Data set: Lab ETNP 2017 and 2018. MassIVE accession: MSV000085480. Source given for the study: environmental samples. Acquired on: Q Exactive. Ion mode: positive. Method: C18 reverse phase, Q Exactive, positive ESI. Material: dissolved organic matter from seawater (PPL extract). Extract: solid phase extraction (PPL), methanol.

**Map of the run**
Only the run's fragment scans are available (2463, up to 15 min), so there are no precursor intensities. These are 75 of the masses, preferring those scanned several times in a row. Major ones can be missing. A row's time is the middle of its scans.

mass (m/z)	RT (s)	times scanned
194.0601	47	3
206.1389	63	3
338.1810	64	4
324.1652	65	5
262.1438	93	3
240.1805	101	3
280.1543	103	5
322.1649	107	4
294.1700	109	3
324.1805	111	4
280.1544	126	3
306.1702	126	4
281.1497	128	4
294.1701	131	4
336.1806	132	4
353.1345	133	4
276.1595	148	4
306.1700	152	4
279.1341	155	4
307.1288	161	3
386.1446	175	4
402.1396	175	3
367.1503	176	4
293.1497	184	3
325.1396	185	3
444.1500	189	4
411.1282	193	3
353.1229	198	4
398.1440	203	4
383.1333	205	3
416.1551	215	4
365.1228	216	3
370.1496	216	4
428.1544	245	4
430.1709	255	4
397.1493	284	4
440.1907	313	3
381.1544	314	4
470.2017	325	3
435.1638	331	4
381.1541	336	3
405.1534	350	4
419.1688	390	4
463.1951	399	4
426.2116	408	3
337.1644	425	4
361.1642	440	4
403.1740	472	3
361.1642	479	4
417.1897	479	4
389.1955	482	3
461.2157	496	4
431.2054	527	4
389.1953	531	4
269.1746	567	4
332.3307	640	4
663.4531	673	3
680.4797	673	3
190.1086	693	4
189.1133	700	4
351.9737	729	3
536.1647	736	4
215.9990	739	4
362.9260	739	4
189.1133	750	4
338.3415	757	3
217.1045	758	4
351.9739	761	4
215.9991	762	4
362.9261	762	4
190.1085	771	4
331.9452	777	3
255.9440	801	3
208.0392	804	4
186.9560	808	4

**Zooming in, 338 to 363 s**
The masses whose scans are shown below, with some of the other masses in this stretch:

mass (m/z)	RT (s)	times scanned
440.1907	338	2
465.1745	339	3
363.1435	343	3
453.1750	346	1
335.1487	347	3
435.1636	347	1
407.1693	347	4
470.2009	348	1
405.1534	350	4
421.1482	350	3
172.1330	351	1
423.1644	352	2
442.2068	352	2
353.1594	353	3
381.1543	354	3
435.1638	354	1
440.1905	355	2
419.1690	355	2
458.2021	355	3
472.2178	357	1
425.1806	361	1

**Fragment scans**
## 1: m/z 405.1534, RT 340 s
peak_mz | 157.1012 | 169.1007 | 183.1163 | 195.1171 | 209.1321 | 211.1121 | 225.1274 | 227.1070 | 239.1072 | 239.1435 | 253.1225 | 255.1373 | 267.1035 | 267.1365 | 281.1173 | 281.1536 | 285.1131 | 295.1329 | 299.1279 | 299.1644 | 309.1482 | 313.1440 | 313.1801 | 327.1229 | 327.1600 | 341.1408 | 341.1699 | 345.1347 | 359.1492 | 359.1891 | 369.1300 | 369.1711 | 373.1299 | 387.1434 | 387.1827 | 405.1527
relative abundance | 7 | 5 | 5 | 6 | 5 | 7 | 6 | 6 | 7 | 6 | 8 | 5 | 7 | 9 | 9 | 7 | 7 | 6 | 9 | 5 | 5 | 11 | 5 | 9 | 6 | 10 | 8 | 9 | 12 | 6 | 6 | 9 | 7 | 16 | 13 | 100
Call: The ion is C21H25O8+. This scan alone may not settle the call. Estimated probability 0.96.
Assigned peaks:
- 405.1527 precursor
- 387.1434 C21H23O7+
- 359.1492 C20H23O6+
- 327.1600 C20H23O4+
- 327.1229 C19H19O5+
- 313.1440 C19H21O4+
- 309.1482 C20H21O3+
- 299.1644 C19H23O3+
- 299.1279 C18H19O4+
- 295.1329 C19H19O3+
- 281.1536 C19H21O2+
- 281.1173 C18H17O3+
- 255.1373 C17H19O2+
- 253.1225 C17H17O2+
- 239.1435 C17H19O+
- 239.1072 C16H15O2+
- 227.1070 C15H15O2+
- 225.1274 C16H17O+
- 211.1121 C15H15O+
- 209.1321 C16H17+
- 195.1171 C15H15+
- 183.1163 C14H15+
- 169.1007 C13H13+
- 157.1012 C12H13+

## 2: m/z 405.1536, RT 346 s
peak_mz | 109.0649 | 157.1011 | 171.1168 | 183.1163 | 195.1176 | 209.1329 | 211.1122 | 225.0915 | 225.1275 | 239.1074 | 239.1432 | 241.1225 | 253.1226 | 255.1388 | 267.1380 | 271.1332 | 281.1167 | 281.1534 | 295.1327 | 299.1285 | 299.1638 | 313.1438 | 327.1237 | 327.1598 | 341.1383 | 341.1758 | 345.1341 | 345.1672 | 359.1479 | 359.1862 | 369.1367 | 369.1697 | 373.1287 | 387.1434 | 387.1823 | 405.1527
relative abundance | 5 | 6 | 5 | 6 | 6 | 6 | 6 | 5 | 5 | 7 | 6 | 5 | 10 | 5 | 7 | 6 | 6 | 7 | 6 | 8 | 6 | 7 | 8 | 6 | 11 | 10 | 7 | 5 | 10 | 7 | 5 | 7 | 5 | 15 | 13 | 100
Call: Probably not a sample metabolite as such: calcium adduct ion, CaC15H29N2O8+. Estimated probability 0.69.

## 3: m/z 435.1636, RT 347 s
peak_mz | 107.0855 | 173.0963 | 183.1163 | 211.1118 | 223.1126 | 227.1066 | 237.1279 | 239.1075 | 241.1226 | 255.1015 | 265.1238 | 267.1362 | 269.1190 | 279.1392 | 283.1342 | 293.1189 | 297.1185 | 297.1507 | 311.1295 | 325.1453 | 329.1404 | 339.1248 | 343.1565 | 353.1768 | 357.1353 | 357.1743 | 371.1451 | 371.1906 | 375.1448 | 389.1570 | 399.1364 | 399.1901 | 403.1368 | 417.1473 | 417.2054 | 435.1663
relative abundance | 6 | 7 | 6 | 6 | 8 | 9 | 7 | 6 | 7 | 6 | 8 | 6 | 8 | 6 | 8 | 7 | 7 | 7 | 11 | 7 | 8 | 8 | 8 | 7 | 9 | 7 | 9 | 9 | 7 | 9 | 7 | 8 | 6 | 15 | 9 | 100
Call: Likely metal adduct ion. Estimated probability 0.58.

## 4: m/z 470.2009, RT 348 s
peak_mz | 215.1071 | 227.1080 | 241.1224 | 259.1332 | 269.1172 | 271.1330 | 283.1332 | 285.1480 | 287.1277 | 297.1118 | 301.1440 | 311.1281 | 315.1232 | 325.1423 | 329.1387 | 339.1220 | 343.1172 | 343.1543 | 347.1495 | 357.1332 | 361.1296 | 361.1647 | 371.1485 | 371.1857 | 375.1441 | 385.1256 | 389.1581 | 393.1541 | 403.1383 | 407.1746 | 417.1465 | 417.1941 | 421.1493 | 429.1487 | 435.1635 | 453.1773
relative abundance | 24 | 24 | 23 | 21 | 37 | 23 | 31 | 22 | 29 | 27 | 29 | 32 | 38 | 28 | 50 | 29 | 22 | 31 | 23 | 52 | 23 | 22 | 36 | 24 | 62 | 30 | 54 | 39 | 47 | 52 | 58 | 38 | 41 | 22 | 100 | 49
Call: The ion is C22H32NO10+. Estimated probability 1.00.
Assigned peaks:
- 421.1493 C21H25O9+
- 403.1383 C21H23O8+
- 393.1541 C20H25O8+
- 375.1441 C20H23O7+
- 371.1485 C21H23O6+
- 361.1647 C20H25O6+
- 357.1332 C20H21O6+
- 347.1495 C19H23O6+
- 343.1543 C20H23O5+
- 343.1172 C19H19O6+
- 339.1220 C20H19O5+
- 329.1387 C19H21O5+
- 311.1281 C19H19O4+
- 301.1440 C18H21O4+
- 287.1277 C17H19O4+
- 285.1480 C18H21O3+
- 271.1330 C17H19O3+
- 259.1332 C16H19O3+
- 241.1224 C16H17O2+
- 215.1071 C14H15O2+

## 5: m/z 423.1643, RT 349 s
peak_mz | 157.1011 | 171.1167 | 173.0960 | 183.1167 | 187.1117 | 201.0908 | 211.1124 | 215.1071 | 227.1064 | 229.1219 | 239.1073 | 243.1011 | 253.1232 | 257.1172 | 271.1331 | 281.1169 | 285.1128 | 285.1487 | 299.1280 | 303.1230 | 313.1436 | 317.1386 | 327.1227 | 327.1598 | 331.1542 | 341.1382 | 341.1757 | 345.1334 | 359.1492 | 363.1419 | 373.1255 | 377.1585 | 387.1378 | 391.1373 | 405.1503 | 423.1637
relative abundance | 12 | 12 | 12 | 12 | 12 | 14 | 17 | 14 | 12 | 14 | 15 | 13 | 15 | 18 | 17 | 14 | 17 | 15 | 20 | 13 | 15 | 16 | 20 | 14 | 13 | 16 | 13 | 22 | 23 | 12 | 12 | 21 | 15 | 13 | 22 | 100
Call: C21H27O9+; most likely C21H26O9 as [M+H]+. No structure assigned. Estimated probability 0.86. Likely class: Prenol lipids.
Assigned peaks:
- 423.1637 precursor
- 377.1585 C20H25O7+
- 359.1492 C20H23O6+
- 345.1334 C19H21O6+
- 341.1382 C20H21O5+
- 331.1542 C19H23O5+
- 327.1598 C20H23O4+
- 327.1227 C19H19O5+
- 317.1386 C18H21O5+
- 313.1436 C19H21O4+
- 303.1230 C17H19O5+
- 299.1280 C18H19O4+
- 285.1487 C18H21O3+
- 285.1128 C17H17O4+
- 281.1169 C18H17O3+
- 271.1331 C17H19O3+
- 257.1172 C16H17O3+
- 253.1232 C17H17O2+
- 243.1011 C15H15O3+
- 239.1073 C16H15O2+
- 229.1219 C15H17O2+
- 227.1064 C15H15O2+
- 215.1071 C14H15O2+
- 211.1124 C15H15O+
- 201.0908 C13H13O2+
- 187.1117 C13H15O+
- 183.1167 C14H15+
- 173.0960 C12H13O+
- 171.1167 C13H15+
- 157.1011 C12H13+

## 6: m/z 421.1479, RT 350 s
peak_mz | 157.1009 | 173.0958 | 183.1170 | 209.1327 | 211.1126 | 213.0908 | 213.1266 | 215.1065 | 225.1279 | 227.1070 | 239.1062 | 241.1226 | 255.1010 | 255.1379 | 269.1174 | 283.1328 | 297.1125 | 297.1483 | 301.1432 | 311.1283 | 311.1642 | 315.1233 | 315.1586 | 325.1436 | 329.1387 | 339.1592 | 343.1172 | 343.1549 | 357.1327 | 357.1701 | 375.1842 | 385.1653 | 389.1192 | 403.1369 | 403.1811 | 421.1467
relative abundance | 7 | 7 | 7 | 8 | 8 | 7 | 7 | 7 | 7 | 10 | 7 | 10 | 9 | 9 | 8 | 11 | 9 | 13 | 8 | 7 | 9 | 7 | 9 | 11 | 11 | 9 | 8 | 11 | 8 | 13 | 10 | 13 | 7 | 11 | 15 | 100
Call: Ion formula probably C21H25O9+. This scan alone may not settle the call. Estimated probability 0.86.
Assigned peaks:
- 421.1467 precursor
- 357.1327 C20H21O6+
- 343.1549 C20H23O5+
- 343.1172 C19H19O6+
- 329.1387 C19H21O5+
- 325.1436 C20H21O4+
- 315.1586 C19H23O4+
- 315.1233 C18H19O5+
- 311.1283 C19H19O4+
- 301.1432 C18H21O4+
- 297.1483 C19H21O3+
- 297.1125 C18H17O4+
- 283.1328 C18H19O3+
- 269.1174 C17H17O3+
- 255.1379 C17H19O2+
- 255.1010 C16H15O3+
- 241.1226 C16H17O2+
- 239.1062 C16H15O2+
- 227.1070 C15H15O2+
- 225.1279 C16H17O+
- 215.1065 C14H15O2+
- 213.1266 C15H17O+
- 213.0908 C14H13O2+
- 211.1126 C15H15O+
- 209.1327 C16H17+
- 183.1170 C14H15+
- 173.0958 C12H13O+
- 157.1009 C12H13+

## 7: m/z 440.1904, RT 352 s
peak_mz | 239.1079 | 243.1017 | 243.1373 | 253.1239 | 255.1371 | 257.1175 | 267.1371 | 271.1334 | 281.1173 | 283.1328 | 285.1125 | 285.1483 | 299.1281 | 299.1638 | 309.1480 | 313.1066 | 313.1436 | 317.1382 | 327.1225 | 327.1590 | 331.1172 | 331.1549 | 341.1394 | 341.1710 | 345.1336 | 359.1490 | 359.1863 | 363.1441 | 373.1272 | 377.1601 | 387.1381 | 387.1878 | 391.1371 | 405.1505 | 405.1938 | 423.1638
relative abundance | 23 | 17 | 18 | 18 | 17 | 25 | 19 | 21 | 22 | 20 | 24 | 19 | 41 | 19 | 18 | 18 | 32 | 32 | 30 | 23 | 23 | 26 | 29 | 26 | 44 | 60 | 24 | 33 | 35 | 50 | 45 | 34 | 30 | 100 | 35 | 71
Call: The ion is C21H30NO9+. Estimated probability 1.00.
Assigned peaks:
- 423.1638 C21H27O9+
- 387.1878 C18H29NO8+•
- 377.1601 C20H25O7+
- 373.1272 C20H21O7+
- 363.1441 C19H23O7+
- 359.1490 C20H23O6+
- 345.1336 C19H21O6+
- 331.1549 C19H23O5+
- 331.1172 C18H19O6+
- 327.1590 C20H23O4+
- 327.1225 C19H19O5+
- 317.1382 C18H21O5+
- 313.1436 C19H21O4+
- 313.1066 C18H17O5+
- 309.1480 C20H21O3+
- 299.1638 C19H23O3+
- 299.1281 C18H19O4+
- 285.1483 C18H21O3+
- 283.1328 C18H19O3+
- 281.1173 C18H17O3+
- 271.1334 C17H19O3+
- 267.1371 C18H19O2+
- 257.1175 C16H17O3+
- 255.1371 C17H19O2+
- 243.1373 C16H19O2+
- 243.1017 C15H15O3+

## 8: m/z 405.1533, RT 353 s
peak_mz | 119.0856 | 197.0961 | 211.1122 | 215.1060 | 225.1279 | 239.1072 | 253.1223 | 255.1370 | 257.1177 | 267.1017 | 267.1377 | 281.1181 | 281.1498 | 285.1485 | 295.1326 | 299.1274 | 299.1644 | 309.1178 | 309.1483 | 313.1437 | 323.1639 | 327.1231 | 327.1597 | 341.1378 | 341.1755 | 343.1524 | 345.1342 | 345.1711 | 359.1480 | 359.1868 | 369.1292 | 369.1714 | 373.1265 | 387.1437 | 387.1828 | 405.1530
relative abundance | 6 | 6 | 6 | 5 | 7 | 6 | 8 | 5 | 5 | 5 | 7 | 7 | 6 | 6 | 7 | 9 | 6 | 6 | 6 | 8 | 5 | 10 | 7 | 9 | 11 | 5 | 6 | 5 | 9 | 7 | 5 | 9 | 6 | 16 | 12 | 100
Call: Ion formula probably C21H25O8+. This scan alone may not settle the call. Estimated probability 0.84.
Assigned peaks:
- 405.1530 precursor
- 387.1437 C21H23O7+
- 359.1480 C20H23O6+
- 345.1342 C19H21O6+
- 341.1378 C20H21O5+
- 327.1597 C20H23O4+
- 327.1231 C19H19O5+
- 313.1437 C19H21O4+
- 309.1483 C20H21O3+
- 299.1644 C19H23O3+
- 299.1274 C18H19O4+
- 295.1326 C19H19O3+
- 285.1485 C18H21O3+
- 281.1181 C18H17O3+
- 267.1377 C18H19O2+
- 267.1017 C17H15O3+
- 257.1177 C16H17O3+
- 255.1370 C17H19O2+
- 253.1223 C17H17O2+
- 239.1072 C16H15O2+
- 225.1279 C16H17O+
- 215.1060 C14H15O2+
- 211.1122 C15H15O+
- 197.0961 C14H13O+
- 119.0856 C9H11+

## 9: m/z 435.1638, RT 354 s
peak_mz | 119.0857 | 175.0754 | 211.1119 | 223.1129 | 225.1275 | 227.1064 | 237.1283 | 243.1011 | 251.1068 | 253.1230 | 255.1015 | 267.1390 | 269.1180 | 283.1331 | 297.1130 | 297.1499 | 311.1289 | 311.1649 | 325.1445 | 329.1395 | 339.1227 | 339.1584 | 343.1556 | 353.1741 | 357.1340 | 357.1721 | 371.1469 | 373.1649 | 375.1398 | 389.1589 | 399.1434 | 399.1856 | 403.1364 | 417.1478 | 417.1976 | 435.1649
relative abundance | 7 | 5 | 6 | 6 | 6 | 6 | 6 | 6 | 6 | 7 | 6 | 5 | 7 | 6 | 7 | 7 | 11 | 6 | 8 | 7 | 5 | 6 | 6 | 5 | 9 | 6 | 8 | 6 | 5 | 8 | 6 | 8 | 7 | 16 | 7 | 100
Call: Likely metal adduct ion. Estimated probability 0.58.

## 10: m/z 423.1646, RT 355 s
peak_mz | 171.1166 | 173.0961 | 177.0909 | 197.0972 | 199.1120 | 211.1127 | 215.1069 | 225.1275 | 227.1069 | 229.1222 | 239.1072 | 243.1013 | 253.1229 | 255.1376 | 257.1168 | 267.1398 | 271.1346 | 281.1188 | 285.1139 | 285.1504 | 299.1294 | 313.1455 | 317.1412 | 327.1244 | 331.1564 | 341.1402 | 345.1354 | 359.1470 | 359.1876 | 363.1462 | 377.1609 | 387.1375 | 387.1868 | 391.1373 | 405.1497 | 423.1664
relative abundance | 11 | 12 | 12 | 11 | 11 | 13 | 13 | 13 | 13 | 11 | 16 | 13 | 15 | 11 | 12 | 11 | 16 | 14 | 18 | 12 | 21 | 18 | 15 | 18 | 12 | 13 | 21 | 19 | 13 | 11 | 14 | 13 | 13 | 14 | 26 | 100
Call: The ion is C21H27O9+. This scan alone may not settle the call.

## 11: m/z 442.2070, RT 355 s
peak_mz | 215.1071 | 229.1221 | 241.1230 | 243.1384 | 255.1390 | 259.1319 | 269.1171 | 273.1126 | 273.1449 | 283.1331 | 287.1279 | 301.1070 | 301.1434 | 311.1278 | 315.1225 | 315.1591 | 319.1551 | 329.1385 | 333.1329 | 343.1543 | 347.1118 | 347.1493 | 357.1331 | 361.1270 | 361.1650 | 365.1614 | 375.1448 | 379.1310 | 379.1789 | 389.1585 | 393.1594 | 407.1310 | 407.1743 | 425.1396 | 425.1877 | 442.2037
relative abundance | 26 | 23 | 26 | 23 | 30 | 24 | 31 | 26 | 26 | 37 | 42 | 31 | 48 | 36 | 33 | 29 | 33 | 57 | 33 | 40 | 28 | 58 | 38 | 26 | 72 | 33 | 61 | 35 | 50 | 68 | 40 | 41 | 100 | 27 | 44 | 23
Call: C21H32NO9+; most likely C21H28O9 as [M+NH4]+. No structure assigned. Estimated probability 0.97.
Assigned peaks:
- 442.2037 precursor
- 389.1585 C21H25O7+
- 375.1448 C20H23O7+
- 361.1650 C20H25O6+
- 357.1331 C20H21O6+
- 347.1493 C19H23O6+
- 347.1118 C18H19O7+
- 343.1543 C20H23O5+
- 333.1329 C18H21O6+
- 329.1385 C19H21O5+
- 315.1591 C19H23O4+
- 315.1225 C18H19O5+
- 311.1278 C19H19O4+
- 301.1434 C18H21O4+
- 283.1331 C18H19O3+
- 259.1319 C16H19O3+
- 243.1384 C16H19O2+
- 241.1230 C16H17O2+
- 229.1221 C15H17O2+
- 215.1071 C14H15O2+

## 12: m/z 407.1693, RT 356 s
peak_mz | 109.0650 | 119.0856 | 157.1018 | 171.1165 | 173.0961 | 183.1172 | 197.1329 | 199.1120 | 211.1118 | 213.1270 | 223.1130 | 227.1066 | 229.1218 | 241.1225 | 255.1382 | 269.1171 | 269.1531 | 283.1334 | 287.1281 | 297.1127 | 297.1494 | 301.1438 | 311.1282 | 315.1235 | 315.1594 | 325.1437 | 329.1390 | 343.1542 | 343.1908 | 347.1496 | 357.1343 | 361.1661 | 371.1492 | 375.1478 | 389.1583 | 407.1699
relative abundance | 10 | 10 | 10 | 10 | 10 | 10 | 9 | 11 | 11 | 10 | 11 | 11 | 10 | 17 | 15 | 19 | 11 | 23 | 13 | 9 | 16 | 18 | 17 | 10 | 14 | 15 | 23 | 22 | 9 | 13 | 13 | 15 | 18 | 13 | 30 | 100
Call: C21H27O8+; most likely C21H26O8 as [M+H]+. No structure assigned. Estimated probability 0.93.
Assigned peaks:
- 407.1699 precursor
- 371.1492 C21H23O6+
- 357.1343 C20H21O6+
- 347.1496 C19H23O6+
- 343.1542 C20H23O5+
- 329.1390 C19H21O5+
- 325.1437 C20H21O4+
- 315.1594 C19H23O4+
- 315.1235 C18H19O5+
- 311.1282 C19H19O4+
- 301.1438 C18H21O4+
- 297.1494 C19H21O3+
- 297.1127 C18H17O4+
- 287.1281 C17H19O4+
- 283.1334 C18H19O3+
- 269.1531 C18H21O2+
- 269.1171 C17H17O3+
- 255.1382 C17H19O2+
- 241.1225 C16H17O2+
- 229.1218 C15H17O2+
- 227.1066 C15H15O2+
- 213.1270 C15H17O+
- 211.1118 C15H15O+
- 199.1120 C14H15O+
- 197.1329 C15H17+
- 183.1172 C14H15+
- 173.0961 C12H13O+
- 171.1165 C13H15+
- 157.1018 C12H13+
- 119.0856 C9H11+
- 109.0650 C7H9O+

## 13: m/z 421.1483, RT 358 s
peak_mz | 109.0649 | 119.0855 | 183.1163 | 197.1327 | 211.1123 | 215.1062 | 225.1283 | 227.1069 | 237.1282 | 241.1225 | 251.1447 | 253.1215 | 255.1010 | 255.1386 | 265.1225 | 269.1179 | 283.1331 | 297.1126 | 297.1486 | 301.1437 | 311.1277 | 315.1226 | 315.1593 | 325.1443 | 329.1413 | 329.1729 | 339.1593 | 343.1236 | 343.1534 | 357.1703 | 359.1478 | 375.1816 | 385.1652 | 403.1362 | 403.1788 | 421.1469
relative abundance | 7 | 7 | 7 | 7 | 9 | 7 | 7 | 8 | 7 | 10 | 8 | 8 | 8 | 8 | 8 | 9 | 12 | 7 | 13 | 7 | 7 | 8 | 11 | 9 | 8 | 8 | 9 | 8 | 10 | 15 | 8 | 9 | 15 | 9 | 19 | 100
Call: Ion formula probably C21H25O9+. This scan alone may not settle the call. Estimated probability 0.86.
Assigned peaks:
- 421.1469 precursor
- 343.1534 C20H23O5+
- 325.1443 C20H21O4+
- 315.1593 C19H23O4+
- 315.1226 C18H19O5+
- 311.1277 C19H19O4+
- 301.1437 C18H21O4+
- 297.1486 C19H21O3+
- 297.1126 C18H17O4+
- 283.1331 C18H19O3+
- 269.1179 C17H17O3+
- 265.1225 C18H17O2+
- 255.1386 C17H19O2+
- 255.1010 C16H15O3+
- 253.1215 C17H17O2+
- 241.1225 C16H17O2+
- 237.1282 C17H17O+
- 227.1069 C15H15O2+
- 225.1283 C16H17O+
- 215.1062 C14H15O2+
- 211.1123 C15H15O+
- 197.1327 C15H17+
- 183.1163 C14H15+
- 119.0855 C9H11+
- 109.0649 C7H9O+

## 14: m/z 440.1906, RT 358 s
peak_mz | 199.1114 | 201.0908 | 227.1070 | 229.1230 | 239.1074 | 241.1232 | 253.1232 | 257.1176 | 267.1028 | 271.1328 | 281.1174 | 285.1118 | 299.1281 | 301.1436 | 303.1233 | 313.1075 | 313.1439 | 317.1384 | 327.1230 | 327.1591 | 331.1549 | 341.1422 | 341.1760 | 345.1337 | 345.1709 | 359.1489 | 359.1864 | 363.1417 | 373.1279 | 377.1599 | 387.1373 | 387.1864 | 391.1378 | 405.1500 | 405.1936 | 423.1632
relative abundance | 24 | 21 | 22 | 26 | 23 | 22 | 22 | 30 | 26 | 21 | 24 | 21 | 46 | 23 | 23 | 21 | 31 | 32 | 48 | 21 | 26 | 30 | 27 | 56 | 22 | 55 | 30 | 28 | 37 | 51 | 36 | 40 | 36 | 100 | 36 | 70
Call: C21H30NO9+; most likely C21H26O9 as [M+NH4]+. No structure assigned. Estimated probability 0.97.
Assigned peaks:
- 391.1378 C20H23O8+
- 377.1599 C20H25O7+
- 373.1279 C20H21O7+
- 359.1489 C20H23O6+
- 345.1337 C19H21O6+
- 331.1549 C19H23O5+
- 327.1591 C20H23O4+
- 327.1230 C19H19O5+
- 317.1384 C18H21O5+
- 313.1439 C19H21O4+
- 313.1075 C18H17O5+
- 303.1233 C17H19O5+
- 301.1436 C18H21O4+
- 299.1281 C18H19O4+
- 281.1174 C18H17O3+
- 271.1328 C17H19O3+
- 257.1176 C16H17O3+
- 241.1232 C16H17O2+
- 239.1074 C16H15O2+
- 229.1230 C15H17O2+
- 227.1070 C15H15O2+
- 201.0908 C13H13O2+
- 199.1114 C14H15O+

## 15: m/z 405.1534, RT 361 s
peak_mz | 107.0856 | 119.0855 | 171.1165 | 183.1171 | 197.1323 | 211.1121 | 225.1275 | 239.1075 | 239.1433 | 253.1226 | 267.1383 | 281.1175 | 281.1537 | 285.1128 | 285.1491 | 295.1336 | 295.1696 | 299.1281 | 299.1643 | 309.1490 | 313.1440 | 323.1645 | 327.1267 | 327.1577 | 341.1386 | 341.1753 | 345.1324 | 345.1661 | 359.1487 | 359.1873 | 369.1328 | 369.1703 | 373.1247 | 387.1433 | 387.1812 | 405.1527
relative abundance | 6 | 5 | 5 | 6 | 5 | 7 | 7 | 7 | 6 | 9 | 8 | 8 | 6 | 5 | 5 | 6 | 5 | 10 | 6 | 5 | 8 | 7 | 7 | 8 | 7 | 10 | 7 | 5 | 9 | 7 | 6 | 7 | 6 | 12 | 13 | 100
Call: The ion is C21H25O8+. May be an in-source fragment. Estimated probability 0.93.
Assigned peaks:
- 405.1527 precursor
- 387.1433 C21H23O7+
- 369.1328 C21H21O6+
- 359.1487 C20H23O6+
- 345.1324 C19H21O6+
- 341.1386 C20H21O5+
- 313.1440 C19H21O4+
- 309.1490 C20H21O3+
- 299.1643 C19H23O3+
- 299.1281 C18H19O4+
- 295.1336 C19H19O3+
- 285.1491 C18H21O3+
- 285.1128 C17H17O4+
- 281.1537 C19H21O2+
- 281.1175 C18H17O3+
- 267.1383 C18H19O2+
- 253.1226 C17H17O2+
- 239.1433 C17H19O+
- 239.1075 C16H15O2+
- 225.1275 C16H17O+
- 211.1121 C15H15O+
- 197.1323 C15H17+
- 183.1171 C14H15+
- 171.1165 C13H15+
- 119.0855 C9H11+
- 107.0856 C8H11+

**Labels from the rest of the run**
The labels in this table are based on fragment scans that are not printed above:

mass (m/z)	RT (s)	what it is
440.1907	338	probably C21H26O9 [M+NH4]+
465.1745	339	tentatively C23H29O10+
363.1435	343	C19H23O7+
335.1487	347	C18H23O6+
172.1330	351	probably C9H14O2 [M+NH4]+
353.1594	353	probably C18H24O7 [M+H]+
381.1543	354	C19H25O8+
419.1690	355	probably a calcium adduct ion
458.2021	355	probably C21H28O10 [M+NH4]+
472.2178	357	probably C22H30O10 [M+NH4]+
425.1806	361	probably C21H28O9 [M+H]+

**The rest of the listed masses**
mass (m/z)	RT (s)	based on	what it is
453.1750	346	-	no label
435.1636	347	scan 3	probably a metal adduct ion
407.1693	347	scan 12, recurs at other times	probably C21H26O8 [M+H]+ (perhaps background, or a peak's tail)
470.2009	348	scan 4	C22H32NO10+
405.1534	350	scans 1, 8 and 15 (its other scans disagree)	probably C21H25O8+
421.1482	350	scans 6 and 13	tentatively C21H25O9+
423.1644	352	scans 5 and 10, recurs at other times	probably C21H26O9 [M+H]+ (perhaps background, or a peak's tail)
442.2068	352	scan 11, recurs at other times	probably C21H28O9 [M+NH4]+ (perhaps background, or a peak's tail)
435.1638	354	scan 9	probably a metal adduct ion
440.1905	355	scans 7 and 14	probably C21H26O9 [M+NH4]+